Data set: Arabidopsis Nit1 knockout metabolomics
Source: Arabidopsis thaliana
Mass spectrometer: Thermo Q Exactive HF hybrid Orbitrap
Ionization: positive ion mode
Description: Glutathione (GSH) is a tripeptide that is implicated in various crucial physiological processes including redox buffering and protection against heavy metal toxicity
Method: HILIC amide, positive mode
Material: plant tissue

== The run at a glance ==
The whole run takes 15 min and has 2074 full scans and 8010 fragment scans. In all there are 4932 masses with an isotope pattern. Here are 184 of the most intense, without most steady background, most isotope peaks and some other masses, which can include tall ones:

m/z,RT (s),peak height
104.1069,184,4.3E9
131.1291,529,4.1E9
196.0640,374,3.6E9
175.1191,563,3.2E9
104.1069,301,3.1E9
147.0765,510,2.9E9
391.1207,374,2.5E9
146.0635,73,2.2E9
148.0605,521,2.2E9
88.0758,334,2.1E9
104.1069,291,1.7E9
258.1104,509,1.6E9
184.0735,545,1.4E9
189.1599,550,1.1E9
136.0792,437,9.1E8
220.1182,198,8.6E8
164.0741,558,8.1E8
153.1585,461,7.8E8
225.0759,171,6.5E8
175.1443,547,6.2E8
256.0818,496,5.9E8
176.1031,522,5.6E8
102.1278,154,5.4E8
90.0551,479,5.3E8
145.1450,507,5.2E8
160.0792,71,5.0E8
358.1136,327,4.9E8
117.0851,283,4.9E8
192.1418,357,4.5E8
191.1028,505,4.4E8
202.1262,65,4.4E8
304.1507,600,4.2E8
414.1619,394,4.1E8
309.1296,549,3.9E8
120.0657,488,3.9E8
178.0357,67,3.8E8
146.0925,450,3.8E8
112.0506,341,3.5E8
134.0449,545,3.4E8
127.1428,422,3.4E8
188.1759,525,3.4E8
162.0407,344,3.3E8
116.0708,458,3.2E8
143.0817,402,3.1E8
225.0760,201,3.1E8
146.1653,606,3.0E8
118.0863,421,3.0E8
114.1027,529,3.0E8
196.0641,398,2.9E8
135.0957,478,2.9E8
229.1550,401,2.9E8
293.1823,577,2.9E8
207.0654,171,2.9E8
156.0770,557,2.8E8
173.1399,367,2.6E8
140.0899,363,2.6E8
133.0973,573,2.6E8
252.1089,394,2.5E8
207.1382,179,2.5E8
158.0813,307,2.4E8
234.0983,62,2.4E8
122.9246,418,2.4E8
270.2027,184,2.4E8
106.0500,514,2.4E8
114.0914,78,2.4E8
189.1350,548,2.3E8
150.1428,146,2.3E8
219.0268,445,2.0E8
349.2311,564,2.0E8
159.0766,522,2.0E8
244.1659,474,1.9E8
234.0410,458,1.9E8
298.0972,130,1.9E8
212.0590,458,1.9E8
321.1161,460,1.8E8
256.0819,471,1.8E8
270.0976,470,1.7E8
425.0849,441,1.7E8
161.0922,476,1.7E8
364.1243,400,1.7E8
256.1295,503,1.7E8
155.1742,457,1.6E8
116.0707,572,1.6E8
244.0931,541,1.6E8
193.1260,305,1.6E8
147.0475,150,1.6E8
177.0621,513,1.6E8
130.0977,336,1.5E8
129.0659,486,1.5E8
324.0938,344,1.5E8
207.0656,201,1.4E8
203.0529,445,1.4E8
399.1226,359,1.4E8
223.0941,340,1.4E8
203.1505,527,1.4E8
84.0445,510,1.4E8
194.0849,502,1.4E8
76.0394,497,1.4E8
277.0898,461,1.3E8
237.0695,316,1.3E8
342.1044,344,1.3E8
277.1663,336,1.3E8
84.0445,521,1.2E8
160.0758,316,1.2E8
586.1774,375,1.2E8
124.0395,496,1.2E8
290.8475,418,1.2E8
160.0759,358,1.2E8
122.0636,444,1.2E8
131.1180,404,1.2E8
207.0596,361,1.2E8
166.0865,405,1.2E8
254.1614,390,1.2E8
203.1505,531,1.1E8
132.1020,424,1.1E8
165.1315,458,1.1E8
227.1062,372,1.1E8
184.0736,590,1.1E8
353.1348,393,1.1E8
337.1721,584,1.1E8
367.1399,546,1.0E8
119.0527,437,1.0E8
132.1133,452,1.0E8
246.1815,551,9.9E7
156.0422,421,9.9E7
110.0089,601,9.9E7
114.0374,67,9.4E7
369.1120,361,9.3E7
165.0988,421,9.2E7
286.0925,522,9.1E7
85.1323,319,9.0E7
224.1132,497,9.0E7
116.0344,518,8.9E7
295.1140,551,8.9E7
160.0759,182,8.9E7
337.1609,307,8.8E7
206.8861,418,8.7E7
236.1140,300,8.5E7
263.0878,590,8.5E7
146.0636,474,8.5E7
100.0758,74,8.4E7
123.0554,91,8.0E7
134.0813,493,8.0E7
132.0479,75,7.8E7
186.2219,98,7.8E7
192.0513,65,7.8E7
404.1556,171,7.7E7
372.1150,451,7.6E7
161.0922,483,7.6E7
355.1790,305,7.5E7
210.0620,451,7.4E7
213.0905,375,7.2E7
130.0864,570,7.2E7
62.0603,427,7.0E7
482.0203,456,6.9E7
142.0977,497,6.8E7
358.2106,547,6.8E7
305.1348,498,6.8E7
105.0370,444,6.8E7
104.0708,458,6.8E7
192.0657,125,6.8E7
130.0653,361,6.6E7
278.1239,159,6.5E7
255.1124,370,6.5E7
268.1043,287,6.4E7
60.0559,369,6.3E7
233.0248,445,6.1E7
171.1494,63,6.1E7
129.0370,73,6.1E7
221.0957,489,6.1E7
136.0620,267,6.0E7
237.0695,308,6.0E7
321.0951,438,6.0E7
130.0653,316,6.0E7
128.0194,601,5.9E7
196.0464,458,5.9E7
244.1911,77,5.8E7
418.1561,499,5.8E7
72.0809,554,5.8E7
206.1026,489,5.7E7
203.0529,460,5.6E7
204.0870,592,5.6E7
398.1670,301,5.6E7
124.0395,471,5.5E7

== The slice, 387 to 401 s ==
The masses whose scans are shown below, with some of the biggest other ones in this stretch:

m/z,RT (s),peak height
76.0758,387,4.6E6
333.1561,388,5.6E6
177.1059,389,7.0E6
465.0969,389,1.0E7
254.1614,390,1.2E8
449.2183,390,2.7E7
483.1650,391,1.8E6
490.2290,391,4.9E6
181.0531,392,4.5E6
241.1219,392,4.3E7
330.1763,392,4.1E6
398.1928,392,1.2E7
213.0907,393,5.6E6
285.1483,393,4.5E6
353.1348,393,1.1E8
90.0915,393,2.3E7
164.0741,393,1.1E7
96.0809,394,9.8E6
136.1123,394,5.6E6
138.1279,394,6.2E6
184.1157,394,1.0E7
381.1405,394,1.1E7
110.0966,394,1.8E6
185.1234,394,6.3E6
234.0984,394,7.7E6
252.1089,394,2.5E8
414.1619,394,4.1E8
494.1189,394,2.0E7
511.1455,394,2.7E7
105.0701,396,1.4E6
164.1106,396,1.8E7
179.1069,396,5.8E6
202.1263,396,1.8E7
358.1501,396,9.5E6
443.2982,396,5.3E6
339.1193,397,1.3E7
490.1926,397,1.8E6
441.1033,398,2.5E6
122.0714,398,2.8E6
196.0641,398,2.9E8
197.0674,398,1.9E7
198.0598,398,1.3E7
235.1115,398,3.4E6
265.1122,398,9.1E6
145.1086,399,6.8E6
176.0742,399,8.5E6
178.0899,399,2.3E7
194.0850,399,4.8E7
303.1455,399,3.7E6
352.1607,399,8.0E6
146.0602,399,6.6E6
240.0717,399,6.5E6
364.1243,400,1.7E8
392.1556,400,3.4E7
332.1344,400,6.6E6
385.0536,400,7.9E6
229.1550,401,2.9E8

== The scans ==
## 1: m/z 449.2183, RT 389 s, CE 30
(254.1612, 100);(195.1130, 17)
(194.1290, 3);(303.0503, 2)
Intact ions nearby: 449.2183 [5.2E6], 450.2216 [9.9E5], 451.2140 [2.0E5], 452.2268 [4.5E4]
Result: No annotation.

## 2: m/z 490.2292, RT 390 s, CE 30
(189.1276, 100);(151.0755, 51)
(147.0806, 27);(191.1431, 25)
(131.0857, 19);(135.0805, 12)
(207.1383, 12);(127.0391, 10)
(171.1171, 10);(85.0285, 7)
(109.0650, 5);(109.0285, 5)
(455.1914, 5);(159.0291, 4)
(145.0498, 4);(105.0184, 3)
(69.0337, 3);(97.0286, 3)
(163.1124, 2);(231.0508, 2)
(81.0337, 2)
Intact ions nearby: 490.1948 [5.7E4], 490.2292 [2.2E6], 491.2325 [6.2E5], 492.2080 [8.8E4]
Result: Ion C22H36NO11+, likely [M+NH4]+ of C22H32O11; structure open. (p = 0.98).
Fragment ions:
  m/z 85.0285 C4H5O2+
  m/z 109.0285 C6H5O2+
  m/z 109.0650 C7H9O+
  m/z 127.0391 C6H7O3+
  m/z 131.0857 C10H11+
  m/z 135.0805 C9H11O+
  m/z 147.0806 C10H11O+
  m/z 151.0755 C9H11O2+
  m/z 159.0291 C6H7O5+
  m/z 171.1171 C13H15+
  m/z 189.1276 C13H17O+
  m/z 191.1431 C13H19O+
  m/z 207.1383 C13H19O2+
  m/z 455.1914 C22H31O10+

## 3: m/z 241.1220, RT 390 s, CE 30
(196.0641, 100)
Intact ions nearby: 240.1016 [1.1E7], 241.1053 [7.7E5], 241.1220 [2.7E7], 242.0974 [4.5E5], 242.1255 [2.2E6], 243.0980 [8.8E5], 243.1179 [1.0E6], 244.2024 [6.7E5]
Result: The ion is C8H21N2O4S+. This scan alone may not settle the call. (p = 0.92).
Fragment ions:
  m/z 196.0641 C6H14NO4S+

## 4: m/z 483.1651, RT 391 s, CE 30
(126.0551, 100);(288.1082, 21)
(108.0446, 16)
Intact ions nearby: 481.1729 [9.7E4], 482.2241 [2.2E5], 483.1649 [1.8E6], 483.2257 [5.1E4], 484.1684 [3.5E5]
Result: Small ions: 126.0551 C6H8NO2+, 108.0446 C6H6NO+. Ranked ion formulas (unconfirmed): C18H31N2O11S+ 0.30.

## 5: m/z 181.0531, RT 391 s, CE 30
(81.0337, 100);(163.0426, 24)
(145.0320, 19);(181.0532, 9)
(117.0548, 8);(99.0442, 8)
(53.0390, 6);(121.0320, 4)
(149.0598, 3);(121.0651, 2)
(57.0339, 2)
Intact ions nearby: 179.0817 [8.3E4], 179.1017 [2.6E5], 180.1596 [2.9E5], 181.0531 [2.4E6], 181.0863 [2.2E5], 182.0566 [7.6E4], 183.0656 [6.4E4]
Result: Ion C6H13O4S+, likely [M+H]+ of C6H12O4S; structure open. (p = 0.91).
Fragment ions:
  m/z 53.0390 C4H5+
  m/z 81.0337 C5H5O+
  m/z 99.0442 C5H7O2+
  m/z 117.0548 C5H9O3+
  m/z 121.0320 C4H9O2S+
  m/z 145.0320 C6H9O2S+
  m/z 163.0426 C6H11O3S+
  m/z 181.0532 C6H13O4S+ precursor
Chance of each structure for C6H12O4S [M+H]+:
  C[S+]([O-])CCC(O)CC(=O)O (in silico): 22%
  4-hydroxy-5-methylsulfinylpentanoic acid, CS(=O)CC(O)CCC(=O)O: 3%
  something else: 75%

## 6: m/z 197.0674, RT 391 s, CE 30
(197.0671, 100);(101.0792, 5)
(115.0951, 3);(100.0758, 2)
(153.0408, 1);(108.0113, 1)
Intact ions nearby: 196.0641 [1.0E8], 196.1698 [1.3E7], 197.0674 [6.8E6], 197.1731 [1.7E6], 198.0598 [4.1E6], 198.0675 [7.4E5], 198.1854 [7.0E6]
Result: The ion is C6H14NO4S+. The selected precursor is its M+1 isotope peak.

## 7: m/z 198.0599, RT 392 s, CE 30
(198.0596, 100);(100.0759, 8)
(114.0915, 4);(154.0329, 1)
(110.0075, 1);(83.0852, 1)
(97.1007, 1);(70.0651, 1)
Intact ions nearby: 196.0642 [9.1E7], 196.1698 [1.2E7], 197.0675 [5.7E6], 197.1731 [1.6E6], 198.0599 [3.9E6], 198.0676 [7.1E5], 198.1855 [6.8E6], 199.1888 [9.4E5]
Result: Likely 2-morpholin-4-ylethanesulfonyl fluoride, O=S(=O)(F)CCN1CCOCC1 (C6H12FNO3S, [M+H]+). (p = 0.75) The spectrum may be mixed.
Fragment ions:
  m/z 70.0651 C4H8N+
  m/z 83.0852 C6H11+
  m/z 100.0759 C5H10NO+ methylene-morpholinium
  m/z 110.0075 C2H5FNOS+
  m/z 114.0915 C6H12NO+
  m/z 154.0329 C4H9FNO2S+
  m/z 198.0596 C6H13FNO3S+ precursor
Chance of each structure for C6H12FNO3S [M+H]+:
  2-morpholin-4-ylethanesulfonyl fluoride, O=S(=O)(F)CCN1CCOCC1: 75%
  something else: 25%

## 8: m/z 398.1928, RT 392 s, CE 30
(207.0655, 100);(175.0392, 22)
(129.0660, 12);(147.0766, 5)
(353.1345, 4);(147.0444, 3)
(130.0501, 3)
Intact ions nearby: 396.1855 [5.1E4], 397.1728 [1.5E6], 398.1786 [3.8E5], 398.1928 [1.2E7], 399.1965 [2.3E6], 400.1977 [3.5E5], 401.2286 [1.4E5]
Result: Ion C18H28N3O7+, likely [M+NH4]+ of C18H24N2O7; structure open. (p = 0.87). Likely class: Carboxylic acids and derivatives.
Fragment ions:
  m/z 129.0660 C5H9N2O2+
  m/z 147.0766 C5H11N2O3+
  m/z 175.0392 C10H7O3+
  m/z 207.0655 C11H11O4+
Chance of each structure for C18H24N2O7 [M+NH4]+:
  CCOc1c(OC)cc(C=CC(=O)NC(CCC(N)=O)C(=O)O)cc1OC (in silico): 13%
  something else: 87%

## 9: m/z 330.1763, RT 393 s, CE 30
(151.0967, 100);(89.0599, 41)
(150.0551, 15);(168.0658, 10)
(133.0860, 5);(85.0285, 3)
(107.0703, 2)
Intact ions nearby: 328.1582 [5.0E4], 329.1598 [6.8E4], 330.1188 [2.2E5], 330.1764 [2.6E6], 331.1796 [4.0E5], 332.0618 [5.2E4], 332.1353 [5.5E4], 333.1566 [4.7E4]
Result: The ion is C12H28NO9+. (p = 0.99). Likely class: Organooxygen compounds.
Fragment ions:
  m/z 89.0599 C4H9O2+
  m/z 133.0860 C6H13O3+
  m/z 150.0551 C8H8NO2+
  m/z 151.0967 C6H15O4+
  m/z 168.0658 C8H10NO3+

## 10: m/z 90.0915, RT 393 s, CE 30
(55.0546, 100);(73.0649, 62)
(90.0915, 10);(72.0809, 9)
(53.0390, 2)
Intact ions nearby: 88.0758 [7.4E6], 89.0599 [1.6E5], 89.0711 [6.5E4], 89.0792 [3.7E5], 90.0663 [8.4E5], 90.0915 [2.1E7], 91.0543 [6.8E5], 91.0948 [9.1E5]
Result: The ion is C4H12NO+. (p = 1.00).
Fragment ions:
  m/z 55.0546 C4H7+
  m/z 72.0809 C4H10N+
  m/z 73.0649 C4H9O+
  m/z 90.0915 C4H12NO+ precursor
Chance of each structure for C4H11NO [M+H]+:
  4-Amino-1-butanol, NCCCCO: 12%
  something else: 88%

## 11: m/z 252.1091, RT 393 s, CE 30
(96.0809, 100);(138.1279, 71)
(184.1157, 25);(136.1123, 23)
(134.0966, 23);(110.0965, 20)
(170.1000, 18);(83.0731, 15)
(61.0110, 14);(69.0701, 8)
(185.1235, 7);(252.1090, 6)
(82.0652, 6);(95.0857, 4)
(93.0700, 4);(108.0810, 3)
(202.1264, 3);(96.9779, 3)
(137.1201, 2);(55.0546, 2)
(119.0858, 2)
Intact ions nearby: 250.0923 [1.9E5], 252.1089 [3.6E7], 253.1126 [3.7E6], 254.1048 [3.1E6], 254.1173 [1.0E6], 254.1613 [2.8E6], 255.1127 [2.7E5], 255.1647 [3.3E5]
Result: Best ion formula, uncertain: C10H22NO2S2+. This ion alone may not settle the call. (p = 0.87).
Fragment ions:
  m/z 61.0110 C2H5S+
  m/z 69.0701 C5H9+
  m/z 82.0652 C5H8N+
  m/z 95.0857 C7H11+
  m/z 96.0809 C6H10N+
  m/z 110.0965 C7H12N+
  m/z 134.0966 C9H12N+
  m/z 136.1123 C9H14N+
  m/z 138.1279 C9H16N+
  m/z 170.1000 C9H16NS+
  m/z 184.1157 C10H18NS+
  m/z 252.1090 C10H22NO2S2+ precursor

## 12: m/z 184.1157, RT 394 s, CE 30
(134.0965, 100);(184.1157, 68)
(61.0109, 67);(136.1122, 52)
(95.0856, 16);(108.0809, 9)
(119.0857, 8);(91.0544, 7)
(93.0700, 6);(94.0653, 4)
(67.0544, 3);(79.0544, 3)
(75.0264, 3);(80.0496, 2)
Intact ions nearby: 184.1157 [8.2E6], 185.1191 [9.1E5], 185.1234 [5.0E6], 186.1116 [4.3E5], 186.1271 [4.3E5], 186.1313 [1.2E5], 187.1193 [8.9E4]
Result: Appears at about the same time as scan 11, which has this ion among its fragments, so it may be a piece formed before the scan. From this scan alone: The ion is C10H18NS+. (p = 0.94).
Fragment ions:
  m/z 61.0109 C2H5S+
  m/z 91.0544 C7H7+
  m/z 93.0700 C7H9+
  m/z 94.0653 C6H8N+
  m/z 95.0856 C7H11+
  m/z 108.0809 C7H10N+
  m/z 119.0857 C9H11+
  m/z 134.0965 C9H12N+
  m/z 136.1122 C9H14N+
  m/z 184.1157 C10H18NS+ precursor

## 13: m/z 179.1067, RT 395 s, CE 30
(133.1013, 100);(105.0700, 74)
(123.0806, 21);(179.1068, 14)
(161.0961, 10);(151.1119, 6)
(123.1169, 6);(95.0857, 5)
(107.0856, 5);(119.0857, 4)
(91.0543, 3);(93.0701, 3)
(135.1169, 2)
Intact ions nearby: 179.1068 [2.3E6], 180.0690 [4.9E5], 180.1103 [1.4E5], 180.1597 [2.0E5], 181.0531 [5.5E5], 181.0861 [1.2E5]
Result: The ion is C11H15O2+. May be an in-source fragment. (p = 1.00).
Fragment ions:
  m/z 95.0857 C7H11+
  m/z 105.0700 C8H9+
  m/z 107.0856 C8H11+
  m/z 119.0857 C9H11+
  m/z 123.0806 C8H11O+
  m/z 123.1169 C9H15+
  m/z 133.1013 C10H13+
  m/z 151.1119 C10H15O+
  m/z 161.0961 C11H13O+
  m/z 179.1068 C11H15O2+ precursor

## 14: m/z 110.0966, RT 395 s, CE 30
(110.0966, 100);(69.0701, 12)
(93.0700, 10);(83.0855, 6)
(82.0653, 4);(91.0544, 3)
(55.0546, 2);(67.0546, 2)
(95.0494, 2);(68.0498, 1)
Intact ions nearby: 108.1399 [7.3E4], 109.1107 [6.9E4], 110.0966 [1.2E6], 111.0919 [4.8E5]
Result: Appears at about the same time as scan 11, which has this ion among its fragments, so it may be a piece formed before the scan. Without that clue: The ion is C7H12N+. (p = 1.00). Likely class: Organonitrogen compounds.
Fragment ions:
  m/z 55.0546 C4H7+
  m/z 67.0546 C5H7+
  m/z 68.0498 C4H6N+
  m/z 69.0701 C5H9+
  m/z 82.0653 C5H8N+
  m/z 83.0855 C6H11+
  m/z 93.0700 C7H9+
  m/z 110.0966 C7H12N+ precursor

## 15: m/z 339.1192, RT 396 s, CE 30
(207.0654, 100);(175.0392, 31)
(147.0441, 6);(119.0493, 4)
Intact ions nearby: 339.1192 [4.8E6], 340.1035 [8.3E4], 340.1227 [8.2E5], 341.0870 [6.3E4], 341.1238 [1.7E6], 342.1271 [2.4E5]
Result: Ion C15H19N2O7+, likely [M+H]+ of C15H18N2O7; structure open. (p = 1.00).
Fragment ions:
  m/z 147.0441 C9H7O2+
  m/z 175.0392 C10H7O3+
  m/z 207.0654 C11H11O4+
Chance of each structure for C15H18N2O7 [M+H]+:
  COc1cc(C=CC(=O)NC(CC(N)=O)C(=O)O)cc(OC)c1O (in silico): 17%
  something else: 83%

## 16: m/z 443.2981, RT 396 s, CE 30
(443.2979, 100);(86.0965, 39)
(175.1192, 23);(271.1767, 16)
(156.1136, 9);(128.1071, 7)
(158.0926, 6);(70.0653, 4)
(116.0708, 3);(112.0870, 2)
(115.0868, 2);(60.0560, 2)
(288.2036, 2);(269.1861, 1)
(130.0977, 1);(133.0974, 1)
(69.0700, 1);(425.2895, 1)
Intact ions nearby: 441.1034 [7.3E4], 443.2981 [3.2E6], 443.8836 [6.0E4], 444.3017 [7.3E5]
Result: Ion C20H39N6O5+, likely [M+H]+ of C20H38N6O5; structure open. (p = 0.99).
Fragment ions:
  m/z 70.0653 C4H8N+
  m/z 86.0965 C5H12N+
  m/z 112.0870 C5H10N3+
  m/z 115.0868 C5H11N2O+
  m/z 116.0708 C5H10NO2+
  m/z 128.1071 C7H14NO+
  m/z 156.1136 C7H14N3O+
  m/z 158.0926 C6H12N3O2+
  m/z 175.1192 C6H15N4O2+
  m/z 271.1767 C12H23N4O3+
  m/z 288.2036 C12H26N5O3+
  m/z 443.2979 C20H39N6O5+ precursor

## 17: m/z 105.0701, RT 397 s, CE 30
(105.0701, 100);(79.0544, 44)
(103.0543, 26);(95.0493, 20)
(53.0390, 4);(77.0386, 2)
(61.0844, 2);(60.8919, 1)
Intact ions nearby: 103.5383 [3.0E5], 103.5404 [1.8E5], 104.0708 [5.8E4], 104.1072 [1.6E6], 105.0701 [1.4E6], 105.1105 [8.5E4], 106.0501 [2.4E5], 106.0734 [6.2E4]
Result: The ion is C8H9+.

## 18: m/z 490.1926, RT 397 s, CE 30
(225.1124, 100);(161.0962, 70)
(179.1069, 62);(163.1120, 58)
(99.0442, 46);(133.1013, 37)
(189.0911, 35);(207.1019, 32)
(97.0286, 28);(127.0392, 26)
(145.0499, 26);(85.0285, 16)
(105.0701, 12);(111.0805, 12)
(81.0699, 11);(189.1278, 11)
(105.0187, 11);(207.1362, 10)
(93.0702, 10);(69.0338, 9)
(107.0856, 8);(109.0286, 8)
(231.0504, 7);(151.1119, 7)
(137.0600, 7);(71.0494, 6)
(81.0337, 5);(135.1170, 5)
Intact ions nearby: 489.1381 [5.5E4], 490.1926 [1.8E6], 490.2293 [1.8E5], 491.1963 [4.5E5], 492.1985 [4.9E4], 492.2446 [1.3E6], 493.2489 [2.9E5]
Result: Ion C21H32NO12+, likely [M+NH4]+ of C21H28O12; structure open. (p = 0.99).
Fragment ions:
  m/z 69.0338 C4H5O+
  m/z 71.0494 C4H7O+
  m/z 81.0337 C5H5O+
  m/z 81.0699 C6H9+
  m/z 85.0285 C4H5O2+
  m/z 93.0702 C7H9+
  m/z 97.0286 C5H5O2+
  m/z 99.0442 C5H7O2+
  m/z 105.0187 C3H5O4+
  m/z 105.0701 C8H9+
  m/z 107.0856 C8H11+
  m/z 109.0286 C6H5O2+
  m/z 111.0805 C7H11O+
  m/z 127.0392 C6H7O3+
  m/z 133.1013 C10H13+
  m/z 135.1170 C10H15+
  m/z 137.0600 C8H9O2+
  m/z 145.0499 C6H9O4+
  m/z 151.1119 C10H15O+
  m/z 161.0962 C11H13O+
  m/z 163.1120 C11H15O+
  m/z 179.1069 C11H15O2+
  m/z 189.0911 C12H13O2+
  m/z 189.1278 C13H17O+
  m/z 207.1019 C12H15O3+
  m/z 225.1124 C12H17O4+
  m/z 231.0504 C9H11O7+

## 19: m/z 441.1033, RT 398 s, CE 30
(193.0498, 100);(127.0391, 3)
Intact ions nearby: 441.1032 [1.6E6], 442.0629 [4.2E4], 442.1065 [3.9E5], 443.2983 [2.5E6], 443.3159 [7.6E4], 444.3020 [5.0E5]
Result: Ion C19H21O12+, likely [M+H]+ of C19H20O12; structure open. (p = 0.99).
Fragment ions:
  m/z 193.0498 C10H9O4+

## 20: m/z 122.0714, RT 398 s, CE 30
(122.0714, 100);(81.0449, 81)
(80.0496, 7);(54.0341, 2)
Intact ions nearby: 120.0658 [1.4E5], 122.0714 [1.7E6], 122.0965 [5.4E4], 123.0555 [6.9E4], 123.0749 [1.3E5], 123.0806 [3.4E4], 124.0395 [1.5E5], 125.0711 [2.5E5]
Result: The ion is C6H8N3+. (p = 1.00).
Fragment ions:
  m/z 80.0496 C5H6N+
  m/z 81.0449 C4H5N2+
  m/z 122.0714 C6H8N3+ precursor

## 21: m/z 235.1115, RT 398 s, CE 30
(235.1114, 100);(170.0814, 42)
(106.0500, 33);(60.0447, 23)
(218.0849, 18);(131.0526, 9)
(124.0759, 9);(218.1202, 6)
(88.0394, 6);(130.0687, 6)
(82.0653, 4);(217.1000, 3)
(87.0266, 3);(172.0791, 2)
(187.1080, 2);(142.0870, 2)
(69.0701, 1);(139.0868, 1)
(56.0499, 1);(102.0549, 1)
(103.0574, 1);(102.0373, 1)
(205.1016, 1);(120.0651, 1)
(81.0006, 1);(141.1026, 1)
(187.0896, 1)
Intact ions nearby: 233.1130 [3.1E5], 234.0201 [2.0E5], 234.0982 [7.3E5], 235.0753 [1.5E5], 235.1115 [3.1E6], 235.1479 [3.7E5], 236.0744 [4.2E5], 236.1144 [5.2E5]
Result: Ion C9H19N2O3S+, likely [M+H]+ of C9H18N2O3S; structure open. (p = 0.97). Likely class: Carboxylic acids and derivatives.
Fragment ions:
  m/z 60.0447 C2H6NO+
  m/z 82.0653 C5H8N+
  m/z 87.0266 C4H7S+
  m/z 88.0394 C3H6NO2+
  m/z 106.0500 C3H8NO3+
  m/z 124.0759 C7H10NO+
  m/z 130.0687 C6H12NS+
  m/z 131.0526 C6H11OS+
  m/z 170.0814 C8H12NO3+
  m/z 172.0791 C8H14NOS+
  m/z 187.1080 C8H15N2O3+
  m/z 217.1000 C9H17N2O2S+
  m/z 218.0849 C9H16NO3S+
  m/z 235.1114 C9H19N2O3S+ precursor

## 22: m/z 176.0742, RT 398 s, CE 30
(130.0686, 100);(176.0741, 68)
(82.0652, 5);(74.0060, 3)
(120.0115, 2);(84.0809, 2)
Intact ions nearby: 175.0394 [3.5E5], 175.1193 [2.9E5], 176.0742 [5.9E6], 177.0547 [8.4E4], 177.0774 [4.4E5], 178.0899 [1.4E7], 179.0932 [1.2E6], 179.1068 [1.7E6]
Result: The ion is C7H14NO2S+. (p = 1.00). Likely class: Carboxylic acids and derivatives.
Fragment ions:
  m/z 82.0652 C5H8N+
  m/z 130.0686 C6H12NS+
  m/z 176.0741 C7H14NO2S+ precursor
Chance of each structure for C7H13NO2S [M+H]+:
  CSNC(CC1CC1)C(=O)O (in silico): 14%
  CSNC1CC(C)(C)OC1=O (in silico): 4%
  something else: 82%

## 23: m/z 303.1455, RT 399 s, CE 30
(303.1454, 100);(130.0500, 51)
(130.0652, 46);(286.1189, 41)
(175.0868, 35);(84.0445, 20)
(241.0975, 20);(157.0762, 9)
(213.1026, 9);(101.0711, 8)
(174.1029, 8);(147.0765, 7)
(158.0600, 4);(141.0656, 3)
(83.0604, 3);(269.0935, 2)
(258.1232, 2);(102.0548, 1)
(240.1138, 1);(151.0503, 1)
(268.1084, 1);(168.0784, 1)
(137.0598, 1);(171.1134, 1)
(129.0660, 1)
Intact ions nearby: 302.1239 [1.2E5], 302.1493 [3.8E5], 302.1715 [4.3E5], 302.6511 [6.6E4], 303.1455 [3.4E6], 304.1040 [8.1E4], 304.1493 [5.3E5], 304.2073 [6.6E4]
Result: The ion is C15H19N4O3+. (p = 0.95). Likely class: Carboxylic acids and derivatives.
Fragment ions:
  m/z 83.0604 C4H7N2+
  m/z 84.0445 C4H6NO+
  m/z 101.0711 C4H9N2O+
  m/z 130.0500 C5H8NO3+
  m/z 130.0652 C9H8N+
  m/z 141.0656 C6H9N2O2+
  m/z 147.0765 C5H11N2O3+
  m/z 157.0762 C10H9N2+
  m/z 158.0600 C10H8NO+
  m/z 174.1029 C10H12N3+
  m/z 175.0868 C10H11N2O+
  m/z 213.1026 C13H13N2O+
  m/z 241.0975 C14H13N2O2+
  m/z 286.1189 C15H16N3O3+
  m/z 303.1454 C15H19N4O3+ precursor

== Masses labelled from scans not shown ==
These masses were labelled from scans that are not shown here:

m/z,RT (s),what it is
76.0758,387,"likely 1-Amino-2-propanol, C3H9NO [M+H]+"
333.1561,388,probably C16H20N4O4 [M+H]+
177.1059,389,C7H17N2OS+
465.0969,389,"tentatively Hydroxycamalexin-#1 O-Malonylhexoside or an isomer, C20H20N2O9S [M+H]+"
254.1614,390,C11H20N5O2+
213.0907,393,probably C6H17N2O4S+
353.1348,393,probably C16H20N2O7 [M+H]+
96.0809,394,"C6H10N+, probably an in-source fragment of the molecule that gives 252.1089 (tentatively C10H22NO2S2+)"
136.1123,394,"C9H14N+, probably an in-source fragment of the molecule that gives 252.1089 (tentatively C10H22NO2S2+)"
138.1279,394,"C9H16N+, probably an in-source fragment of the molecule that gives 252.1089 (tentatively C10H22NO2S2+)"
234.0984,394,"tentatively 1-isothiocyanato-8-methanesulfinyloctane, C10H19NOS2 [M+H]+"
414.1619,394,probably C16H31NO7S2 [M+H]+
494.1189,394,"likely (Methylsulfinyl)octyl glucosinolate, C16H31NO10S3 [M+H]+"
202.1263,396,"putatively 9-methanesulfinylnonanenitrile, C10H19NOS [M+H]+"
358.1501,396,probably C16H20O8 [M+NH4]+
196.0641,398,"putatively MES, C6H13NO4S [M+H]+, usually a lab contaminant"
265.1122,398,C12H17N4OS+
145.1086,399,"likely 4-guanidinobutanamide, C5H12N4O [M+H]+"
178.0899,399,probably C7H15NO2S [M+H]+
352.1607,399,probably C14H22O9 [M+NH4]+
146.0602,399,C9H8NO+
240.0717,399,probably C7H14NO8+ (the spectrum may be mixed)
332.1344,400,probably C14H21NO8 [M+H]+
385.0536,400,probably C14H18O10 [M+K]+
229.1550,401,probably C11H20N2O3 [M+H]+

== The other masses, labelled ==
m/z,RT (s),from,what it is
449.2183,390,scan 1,unassigned
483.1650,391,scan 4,unassigned
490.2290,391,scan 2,probably C22H32O11 [M+NH4]+
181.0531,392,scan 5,probably C6H12O4S [M+H]+
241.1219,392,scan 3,probably C8H21N2O4S+
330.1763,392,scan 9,C12H28NO9+
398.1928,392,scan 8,probably C18H24N2O7 [M+NH4]+
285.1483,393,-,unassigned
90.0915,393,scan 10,C4H12NO+
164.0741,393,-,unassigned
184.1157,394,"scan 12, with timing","C10H18NS+, probably an in-source fragment of the molecule that gives 252.1089 (tentatively C10H22NO2S2+)"
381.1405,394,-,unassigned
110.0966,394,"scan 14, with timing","C7H12N+, probably an in-source fragment of the molecule that gives 252.1089 (tentatively C10H22NO2S2+)"
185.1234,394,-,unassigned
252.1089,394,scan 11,tentatively C10H22NO2S2+
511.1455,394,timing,probably [M+NH4]+ of the molecule that gives 494.1189 (likely (Methylsulfinyl)octyl glucosinolate)
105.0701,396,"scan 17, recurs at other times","probably C8H9+ (perhaps background, or a peak's tail)"
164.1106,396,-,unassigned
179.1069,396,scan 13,C11H15O2+
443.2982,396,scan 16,probably C20H38N6O5 [M+H]+
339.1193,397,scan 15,probably C15H18N2O7 [M+H]+
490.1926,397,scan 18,probably C21H28O12 [M+NH4]+
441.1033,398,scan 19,probably C19H20O12 [M+H]+
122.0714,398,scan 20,C6H8N3+
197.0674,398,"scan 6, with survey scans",probably an isotope peak of 196.0641
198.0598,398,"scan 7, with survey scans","probably an isotope peak of 196.0641, and not the ion that its scan alone suggests"
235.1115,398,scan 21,probably C9H18N2O3S [M+H]+
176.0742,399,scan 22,C7H14NO2S+
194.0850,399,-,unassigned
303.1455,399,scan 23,C15H19N4O3+
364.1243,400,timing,probably [M+NH4]+ of the molecule that gives 385.0536 (C14H18O10)
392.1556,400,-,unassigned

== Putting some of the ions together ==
- At 394 s, 2 masses probably come from one molecule, likely (Methylsulfinyl)octyl glucosinolate (C16H31NO10S3): 494.1189 [M+H]+ and 511.1455 [M+NH4]+.
- At 400 s, 2 masses probably come from one molecule, C14H18O10: 385.0536 [M+K]+ and 364.1243 [M+NH4]+.